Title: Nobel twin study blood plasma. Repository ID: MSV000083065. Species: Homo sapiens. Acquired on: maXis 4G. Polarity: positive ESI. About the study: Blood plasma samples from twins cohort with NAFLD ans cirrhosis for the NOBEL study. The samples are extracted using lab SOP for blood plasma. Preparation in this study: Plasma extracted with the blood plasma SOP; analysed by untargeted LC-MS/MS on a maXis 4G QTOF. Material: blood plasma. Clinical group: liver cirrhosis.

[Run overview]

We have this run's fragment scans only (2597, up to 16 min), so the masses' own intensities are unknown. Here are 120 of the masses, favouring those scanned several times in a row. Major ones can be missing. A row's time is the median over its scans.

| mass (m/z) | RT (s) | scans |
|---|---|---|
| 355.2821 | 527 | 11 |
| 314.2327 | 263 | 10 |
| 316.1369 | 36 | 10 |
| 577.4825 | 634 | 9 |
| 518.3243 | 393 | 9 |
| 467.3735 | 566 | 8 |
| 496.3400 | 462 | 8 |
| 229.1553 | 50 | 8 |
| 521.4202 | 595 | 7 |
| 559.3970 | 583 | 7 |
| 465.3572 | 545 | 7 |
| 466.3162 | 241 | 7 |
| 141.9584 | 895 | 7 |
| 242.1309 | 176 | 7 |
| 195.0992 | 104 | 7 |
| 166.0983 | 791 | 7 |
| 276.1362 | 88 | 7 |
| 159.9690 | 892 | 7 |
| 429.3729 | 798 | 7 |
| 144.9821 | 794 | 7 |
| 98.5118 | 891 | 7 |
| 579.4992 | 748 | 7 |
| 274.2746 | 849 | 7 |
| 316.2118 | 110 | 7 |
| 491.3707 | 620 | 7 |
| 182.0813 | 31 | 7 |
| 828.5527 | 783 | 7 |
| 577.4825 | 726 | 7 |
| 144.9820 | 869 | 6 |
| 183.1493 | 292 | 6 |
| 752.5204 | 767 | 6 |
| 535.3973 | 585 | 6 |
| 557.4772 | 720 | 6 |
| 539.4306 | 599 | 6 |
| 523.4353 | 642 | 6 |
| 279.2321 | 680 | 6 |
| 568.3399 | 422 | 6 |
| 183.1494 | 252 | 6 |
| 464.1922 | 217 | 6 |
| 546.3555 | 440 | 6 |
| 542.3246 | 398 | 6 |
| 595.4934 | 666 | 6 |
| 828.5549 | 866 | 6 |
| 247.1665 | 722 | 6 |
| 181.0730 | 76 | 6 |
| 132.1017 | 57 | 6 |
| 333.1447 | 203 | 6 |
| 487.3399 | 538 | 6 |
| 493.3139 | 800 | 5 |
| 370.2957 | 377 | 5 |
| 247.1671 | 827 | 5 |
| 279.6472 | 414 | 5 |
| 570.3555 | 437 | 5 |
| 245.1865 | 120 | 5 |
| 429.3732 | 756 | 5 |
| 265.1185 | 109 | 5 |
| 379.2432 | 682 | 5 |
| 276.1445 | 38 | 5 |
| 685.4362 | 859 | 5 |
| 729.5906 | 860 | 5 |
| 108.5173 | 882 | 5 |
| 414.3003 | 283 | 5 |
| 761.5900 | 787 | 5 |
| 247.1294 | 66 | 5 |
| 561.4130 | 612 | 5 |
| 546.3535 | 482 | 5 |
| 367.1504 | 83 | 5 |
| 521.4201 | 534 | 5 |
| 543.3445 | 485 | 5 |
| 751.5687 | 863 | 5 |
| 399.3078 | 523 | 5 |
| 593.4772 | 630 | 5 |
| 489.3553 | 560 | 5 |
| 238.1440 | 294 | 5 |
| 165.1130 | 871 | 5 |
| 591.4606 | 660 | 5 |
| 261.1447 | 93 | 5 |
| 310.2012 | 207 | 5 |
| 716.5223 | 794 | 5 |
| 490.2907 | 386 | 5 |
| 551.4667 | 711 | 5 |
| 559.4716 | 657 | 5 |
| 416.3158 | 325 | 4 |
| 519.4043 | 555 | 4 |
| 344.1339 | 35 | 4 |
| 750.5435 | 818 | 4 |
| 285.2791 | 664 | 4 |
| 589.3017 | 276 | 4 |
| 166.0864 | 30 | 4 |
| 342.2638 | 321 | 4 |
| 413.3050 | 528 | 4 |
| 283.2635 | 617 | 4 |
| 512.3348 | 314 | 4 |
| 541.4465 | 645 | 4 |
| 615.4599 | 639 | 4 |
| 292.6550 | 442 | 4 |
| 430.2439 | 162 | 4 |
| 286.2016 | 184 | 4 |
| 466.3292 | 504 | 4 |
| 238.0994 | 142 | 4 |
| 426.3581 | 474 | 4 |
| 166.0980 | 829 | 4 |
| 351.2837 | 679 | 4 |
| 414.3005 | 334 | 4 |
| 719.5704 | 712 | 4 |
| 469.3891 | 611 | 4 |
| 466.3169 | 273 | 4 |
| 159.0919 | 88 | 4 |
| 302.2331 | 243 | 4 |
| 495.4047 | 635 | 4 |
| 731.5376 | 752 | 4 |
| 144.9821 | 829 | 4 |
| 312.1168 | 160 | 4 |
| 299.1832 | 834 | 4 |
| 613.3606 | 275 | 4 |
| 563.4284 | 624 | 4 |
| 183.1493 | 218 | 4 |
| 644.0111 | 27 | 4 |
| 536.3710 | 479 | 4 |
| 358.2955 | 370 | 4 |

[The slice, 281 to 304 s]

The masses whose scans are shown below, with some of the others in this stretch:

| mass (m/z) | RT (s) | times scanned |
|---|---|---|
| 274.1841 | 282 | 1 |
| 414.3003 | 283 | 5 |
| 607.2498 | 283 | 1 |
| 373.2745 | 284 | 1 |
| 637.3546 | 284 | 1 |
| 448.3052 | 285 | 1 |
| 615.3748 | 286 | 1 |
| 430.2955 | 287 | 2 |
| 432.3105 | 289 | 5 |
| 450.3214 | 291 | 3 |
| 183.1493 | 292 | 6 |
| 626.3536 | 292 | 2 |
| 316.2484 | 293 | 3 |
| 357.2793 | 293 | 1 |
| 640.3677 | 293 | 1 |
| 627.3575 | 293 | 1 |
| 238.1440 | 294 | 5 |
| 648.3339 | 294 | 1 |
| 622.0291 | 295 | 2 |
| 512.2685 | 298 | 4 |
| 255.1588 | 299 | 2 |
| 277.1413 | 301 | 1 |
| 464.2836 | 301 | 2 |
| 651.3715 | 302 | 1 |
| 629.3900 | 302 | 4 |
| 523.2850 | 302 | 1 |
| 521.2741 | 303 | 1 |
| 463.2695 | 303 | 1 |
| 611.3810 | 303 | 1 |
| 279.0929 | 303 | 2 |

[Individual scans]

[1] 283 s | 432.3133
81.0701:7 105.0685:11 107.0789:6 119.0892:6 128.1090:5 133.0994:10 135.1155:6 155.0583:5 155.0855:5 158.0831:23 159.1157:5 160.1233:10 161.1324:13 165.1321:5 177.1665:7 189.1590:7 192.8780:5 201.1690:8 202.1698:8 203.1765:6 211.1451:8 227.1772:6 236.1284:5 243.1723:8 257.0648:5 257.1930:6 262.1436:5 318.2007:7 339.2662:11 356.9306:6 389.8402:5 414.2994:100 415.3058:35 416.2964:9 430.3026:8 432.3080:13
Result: Low-mass fragments fit 161.1324 C12H17+, 81.0701 C6H9+.

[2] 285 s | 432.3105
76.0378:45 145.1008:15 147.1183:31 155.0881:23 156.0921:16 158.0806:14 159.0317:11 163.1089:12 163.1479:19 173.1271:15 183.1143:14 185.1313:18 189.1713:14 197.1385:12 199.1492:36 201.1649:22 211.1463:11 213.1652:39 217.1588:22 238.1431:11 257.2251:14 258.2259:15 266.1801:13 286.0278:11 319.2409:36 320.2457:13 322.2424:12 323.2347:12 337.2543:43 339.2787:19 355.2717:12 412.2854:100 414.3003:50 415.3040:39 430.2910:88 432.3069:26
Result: The ion is C26H42NO4+.

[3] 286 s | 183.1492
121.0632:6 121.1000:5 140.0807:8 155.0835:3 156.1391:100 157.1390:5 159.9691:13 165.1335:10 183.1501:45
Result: The ion is C10H19N2O+. This scan alone may not settle the call.

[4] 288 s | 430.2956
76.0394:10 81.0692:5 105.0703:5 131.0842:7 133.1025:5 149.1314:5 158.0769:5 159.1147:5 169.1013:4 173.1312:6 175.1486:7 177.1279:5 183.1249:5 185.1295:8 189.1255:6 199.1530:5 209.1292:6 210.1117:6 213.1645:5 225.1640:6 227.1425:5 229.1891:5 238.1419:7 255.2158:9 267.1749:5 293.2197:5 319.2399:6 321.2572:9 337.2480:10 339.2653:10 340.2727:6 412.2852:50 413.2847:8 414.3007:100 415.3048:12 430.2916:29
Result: The ion is C26H40NO4+.

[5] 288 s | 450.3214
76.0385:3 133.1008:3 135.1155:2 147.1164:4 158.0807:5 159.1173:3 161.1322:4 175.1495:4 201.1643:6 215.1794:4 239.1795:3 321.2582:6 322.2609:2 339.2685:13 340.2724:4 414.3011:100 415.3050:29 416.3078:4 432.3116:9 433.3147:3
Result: The ion is C26H44NO5+.

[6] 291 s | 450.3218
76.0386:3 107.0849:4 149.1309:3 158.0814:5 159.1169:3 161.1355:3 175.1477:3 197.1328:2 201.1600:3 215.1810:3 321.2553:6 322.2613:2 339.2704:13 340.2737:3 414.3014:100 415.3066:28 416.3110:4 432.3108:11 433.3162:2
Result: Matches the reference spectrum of Glycoursodeoxycholic acid. Formula C26H43NO5, ion [M+H]+, structure CC(CCC(=O)NCC(=O)O)C1CCC2C3C(O)CC4CC(O)CCC4(C)C3CCC12C. The spectrum does not separate it from glycodeoxycholic acid (CC(CCC(=O)NCC(=O)O)C1CCC2C3CCC4CC(O)CCC4(C)C3CC(O)C12C).
Fragment ions:
- m/z 432.3108 C26H42NO4+
- m/z 175.1477 C13H19+
- m/z 158.0814 C7H12NO3+

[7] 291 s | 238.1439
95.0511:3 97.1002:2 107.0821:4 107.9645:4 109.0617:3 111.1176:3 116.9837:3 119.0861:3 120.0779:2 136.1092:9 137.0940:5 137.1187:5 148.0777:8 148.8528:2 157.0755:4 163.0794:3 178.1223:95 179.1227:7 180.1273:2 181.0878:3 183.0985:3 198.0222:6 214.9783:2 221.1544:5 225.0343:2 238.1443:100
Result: Likely formula C13H19NO3 ([M+H]+, ion C13H20NO3+). This scan alone may not settle the call.
Fragment ions:
- m/z 238.1443 C13H20NO3+ precursor
- m/z 178.1223 C11H16NO+

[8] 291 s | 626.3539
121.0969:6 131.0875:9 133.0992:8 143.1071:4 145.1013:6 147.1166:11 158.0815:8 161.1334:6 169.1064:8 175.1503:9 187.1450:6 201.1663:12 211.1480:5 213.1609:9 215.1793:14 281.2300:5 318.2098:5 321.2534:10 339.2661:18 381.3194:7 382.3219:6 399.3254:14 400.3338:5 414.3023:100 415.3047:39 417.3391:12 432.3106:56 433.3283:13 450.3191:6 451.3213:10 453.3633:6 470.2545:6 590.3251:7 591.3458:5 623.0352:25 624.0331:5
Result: Likely formula C32H51NO11 ([M+H]+, ion C32H52NO11+).

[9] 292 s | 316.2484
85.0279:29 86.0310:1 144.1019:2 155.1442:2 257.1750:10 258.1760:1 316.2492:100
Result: Level 3: CAR 10:0 | C17H33NO4 | [M+H]+. The spectrum gives chain length, not branching or attachment site.
Fragment ions:
- m/z 316.2492 C17H34NO4+ precursor
- m/z 257.1750 C14H25O4+
- m/z 144.1019 C7H14NO2+
- m/z 85.0279 C4H5O2+

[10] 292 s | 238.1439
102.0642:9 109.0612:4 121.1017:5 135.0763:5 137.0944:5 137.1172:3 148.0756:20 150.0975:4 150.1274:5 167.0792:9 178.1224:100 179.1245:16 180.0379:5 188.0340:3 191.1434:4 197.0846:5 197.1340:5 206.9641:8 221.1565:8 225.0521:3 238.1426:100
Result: The ion is C13H20NO3+.
Fragment ions:
- m/z 238.1426 C13H20NO3+ precursor
- m/z 178.1224 C11H16NO+
- m/z 150.1274 C10H16N+
- m/z 148.0756 C9H10NO+
- m/z 121.1017 C9H13+

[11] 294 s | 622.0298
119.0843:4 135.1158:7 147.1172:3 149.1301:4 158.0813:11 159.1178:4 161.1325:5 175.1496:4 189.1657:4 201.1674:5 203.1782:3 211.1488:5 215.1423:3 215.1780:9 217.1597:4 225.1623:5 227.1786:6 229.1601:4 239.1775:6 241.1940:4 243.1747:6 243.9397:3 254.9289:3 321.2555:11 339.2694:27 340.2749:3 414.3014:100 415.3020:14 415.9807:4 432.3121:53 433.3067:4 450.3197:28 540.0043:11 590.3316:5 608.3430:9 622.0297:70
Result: Low-mass fragments fit 161.1325 C12H17+, 158.0813 C7H12NO3+.

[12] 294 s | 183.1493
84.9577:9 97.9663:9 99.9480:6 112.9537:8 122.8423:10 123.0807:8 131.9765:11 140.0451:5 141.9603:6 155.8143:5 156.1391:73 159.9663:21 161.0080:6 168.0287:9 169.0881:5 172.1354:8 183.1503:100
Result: The ion is C10H19N2O+. This scan alone may not settle the call.

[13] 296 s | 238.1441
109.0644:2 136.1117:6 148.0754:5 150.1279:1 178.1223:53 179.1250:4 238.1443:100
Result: Likely formula C13H19NO3 ([M+H]+, ion C13H20NO3+).
Fragment ions:
- m/z 238.1443 C13H20NO3+ precursor
- m/z 178.1223 C11H16NO+
- m/z 148.0754 C9H10NO+
- m/z 136.1117 C9H14N+

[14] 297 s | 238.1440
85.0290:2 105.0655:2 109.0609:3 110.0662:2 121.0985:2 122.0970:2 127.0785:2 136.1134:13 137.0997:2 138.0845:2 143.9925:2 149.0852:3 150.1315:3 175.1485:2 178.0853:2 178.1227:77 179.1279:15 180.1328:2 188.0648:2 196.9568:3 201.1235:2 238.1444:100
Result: Likely formula C13H19NO3 ([M+H]+, ion C13H20NO3+). This scan alone may not settle the call.
Fragment ions:
- m/z 238.1444 C13H20NO3+ precursor
- m/z 178.1227 C11H16NO+

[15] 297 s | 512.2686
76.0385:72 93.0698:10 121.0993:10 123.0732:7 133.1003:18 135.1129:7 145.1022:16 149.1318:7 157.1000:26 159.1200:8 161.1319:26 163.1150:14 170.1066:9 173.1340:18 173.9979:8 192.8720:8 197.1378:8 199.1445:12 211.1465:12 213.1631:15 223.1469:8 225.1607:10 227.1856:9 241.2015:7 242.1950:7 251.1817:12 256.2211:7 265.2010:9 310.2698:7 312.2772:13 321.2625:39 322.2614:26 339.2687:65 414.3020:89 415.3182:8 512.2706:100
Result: Low-mass fragments fit 161.1319 C12H17+, 149.1318 C11H17+, 135.1129 C5H15N2O2+, 93.0698 C7H9+.

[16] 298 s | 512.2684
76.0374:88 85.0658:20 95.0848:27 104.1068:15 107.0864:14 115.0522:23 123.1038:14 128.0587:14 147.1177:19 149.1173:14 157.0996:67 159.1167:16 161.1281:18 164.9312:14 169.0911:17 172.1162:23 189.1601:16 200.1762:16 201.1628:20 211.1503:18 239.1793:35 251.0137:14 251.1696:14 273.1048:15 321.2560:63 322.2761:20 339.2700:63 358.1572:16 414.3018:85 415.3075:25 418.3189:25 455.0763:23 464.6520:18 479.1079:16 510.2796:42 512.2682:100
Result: Tentative composition C26H42NO7S+.

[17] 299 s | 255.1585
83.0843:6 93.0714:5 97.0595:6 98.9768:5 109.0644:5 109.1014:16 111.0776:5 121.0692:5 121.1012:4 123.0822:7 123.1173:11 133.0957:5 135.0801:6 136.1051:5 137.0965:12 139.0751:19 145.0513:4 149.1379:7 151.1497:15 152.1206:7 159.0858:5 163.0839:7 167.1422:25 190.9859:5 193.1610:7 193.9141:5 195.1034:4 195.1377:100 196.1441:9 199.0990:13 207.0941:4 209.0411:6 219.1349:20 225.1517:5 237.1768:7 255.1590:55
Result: Likely formula C14H22O4 ([M+H]+, ion C14H23O4+). This scan alone may not settle the call.
Fragment ions:
- m/z 255.1590 C14H23O4+ precursor
- m/z 195.1377 C12H19O2+
- m/z 167.1422 C11H19O+
- m/z 139.0751 C8H11O2+
- m/z 137.0965 C9H13O+
- m/z 135.0801 C9H11O+
- m/z 123.1173 C9H15+
- m/z 121.1012 C9H13+
- m/z 109.1014 C8H13+
- m/z 109.0644 C7H9O+

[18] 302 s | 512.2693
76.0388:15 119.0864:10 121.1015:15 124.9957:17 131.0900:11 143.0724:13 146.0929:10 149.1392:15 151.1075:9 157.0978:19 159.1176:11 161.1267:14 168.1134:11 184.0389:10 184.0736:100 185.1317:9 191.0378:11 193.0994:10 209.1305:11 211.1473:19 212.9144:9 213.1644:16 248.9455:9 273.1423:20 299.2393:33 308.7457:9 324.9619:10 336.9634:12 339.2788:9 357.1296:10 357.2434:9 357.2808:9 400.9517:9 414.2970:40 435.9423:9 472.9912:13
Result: Low-mass fragments fit 151.1075 C5H15N2O3+, 149.1392 C5H17N4O+, 76.0388 C2H6NO2+.

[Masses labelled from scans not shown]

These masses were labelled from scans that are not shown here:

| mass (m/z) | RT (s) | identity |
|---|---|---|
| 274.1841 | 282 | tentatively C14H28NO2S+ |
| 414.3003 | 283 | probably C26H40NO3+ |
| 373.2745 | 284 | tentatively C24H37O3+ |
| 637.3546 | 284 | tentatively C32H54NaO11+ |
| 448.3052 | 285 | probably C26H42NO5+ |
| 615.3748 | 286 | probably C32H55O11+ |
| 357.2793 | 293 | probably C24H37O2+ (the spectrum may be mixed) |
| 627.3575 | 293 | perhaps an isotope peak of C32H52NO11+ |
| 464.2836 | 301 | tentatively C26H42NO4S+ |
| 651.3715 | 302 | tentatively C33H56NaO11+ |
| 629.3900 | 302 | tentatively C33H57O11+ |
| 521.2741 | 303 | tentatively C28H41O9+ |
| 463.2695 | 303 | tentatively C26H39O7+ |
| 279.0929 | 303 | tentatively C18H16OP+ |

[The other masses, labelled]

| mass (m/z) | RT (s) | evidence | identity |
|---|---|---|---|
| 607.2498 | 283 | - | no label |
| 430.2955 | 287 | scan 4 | probably C26H40NO4+ |
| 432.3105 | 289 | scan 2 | probably C26H42NO4+ |
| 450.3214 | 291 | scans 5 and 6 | putatively Glycoursodeoxycholic acid or an isomer, C26H43NO5 [M+H]+ |
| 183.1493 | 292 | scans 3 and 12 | probably C10H19N2O+ |
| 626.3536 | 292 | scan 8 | probably C32H51NO11 [M+H]+ |
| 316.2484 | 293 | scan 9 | CAR 10:0, C17H33NO4 [M+H]+ |
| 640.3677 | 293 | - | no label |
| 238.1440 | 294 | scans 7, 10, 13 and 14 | probably C13H19NO3 [M+H]+ |
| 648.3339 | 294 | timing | probably [M+Na]+ of the molecule that gives 626.3536 (C32H51NO11) |
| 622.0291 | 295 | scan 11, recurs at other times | no label (perhaps background, or a peak's tail) |
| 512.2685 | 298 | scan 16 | tentatively C26H42NO7S+ |
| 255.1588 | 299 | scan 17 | probably C14H22O4 [M+H]+ |
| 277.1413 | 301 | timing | probably [M+Na]+ of the molecule that gives 255.1588 (C14H22O4) |
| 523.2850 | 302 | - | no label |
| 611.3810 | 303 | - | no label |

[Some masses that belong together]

- At 292 s, 2 masses probably come from one molecule, C32H51NO11: 626.3536 [M+H]+ and 648.3339 [M+Na]+.
- At 299 s, 2 masses probably come from one molecule, C14H22O4: 255.1588 [M+H]+ and 277.1413 [M+Na]+.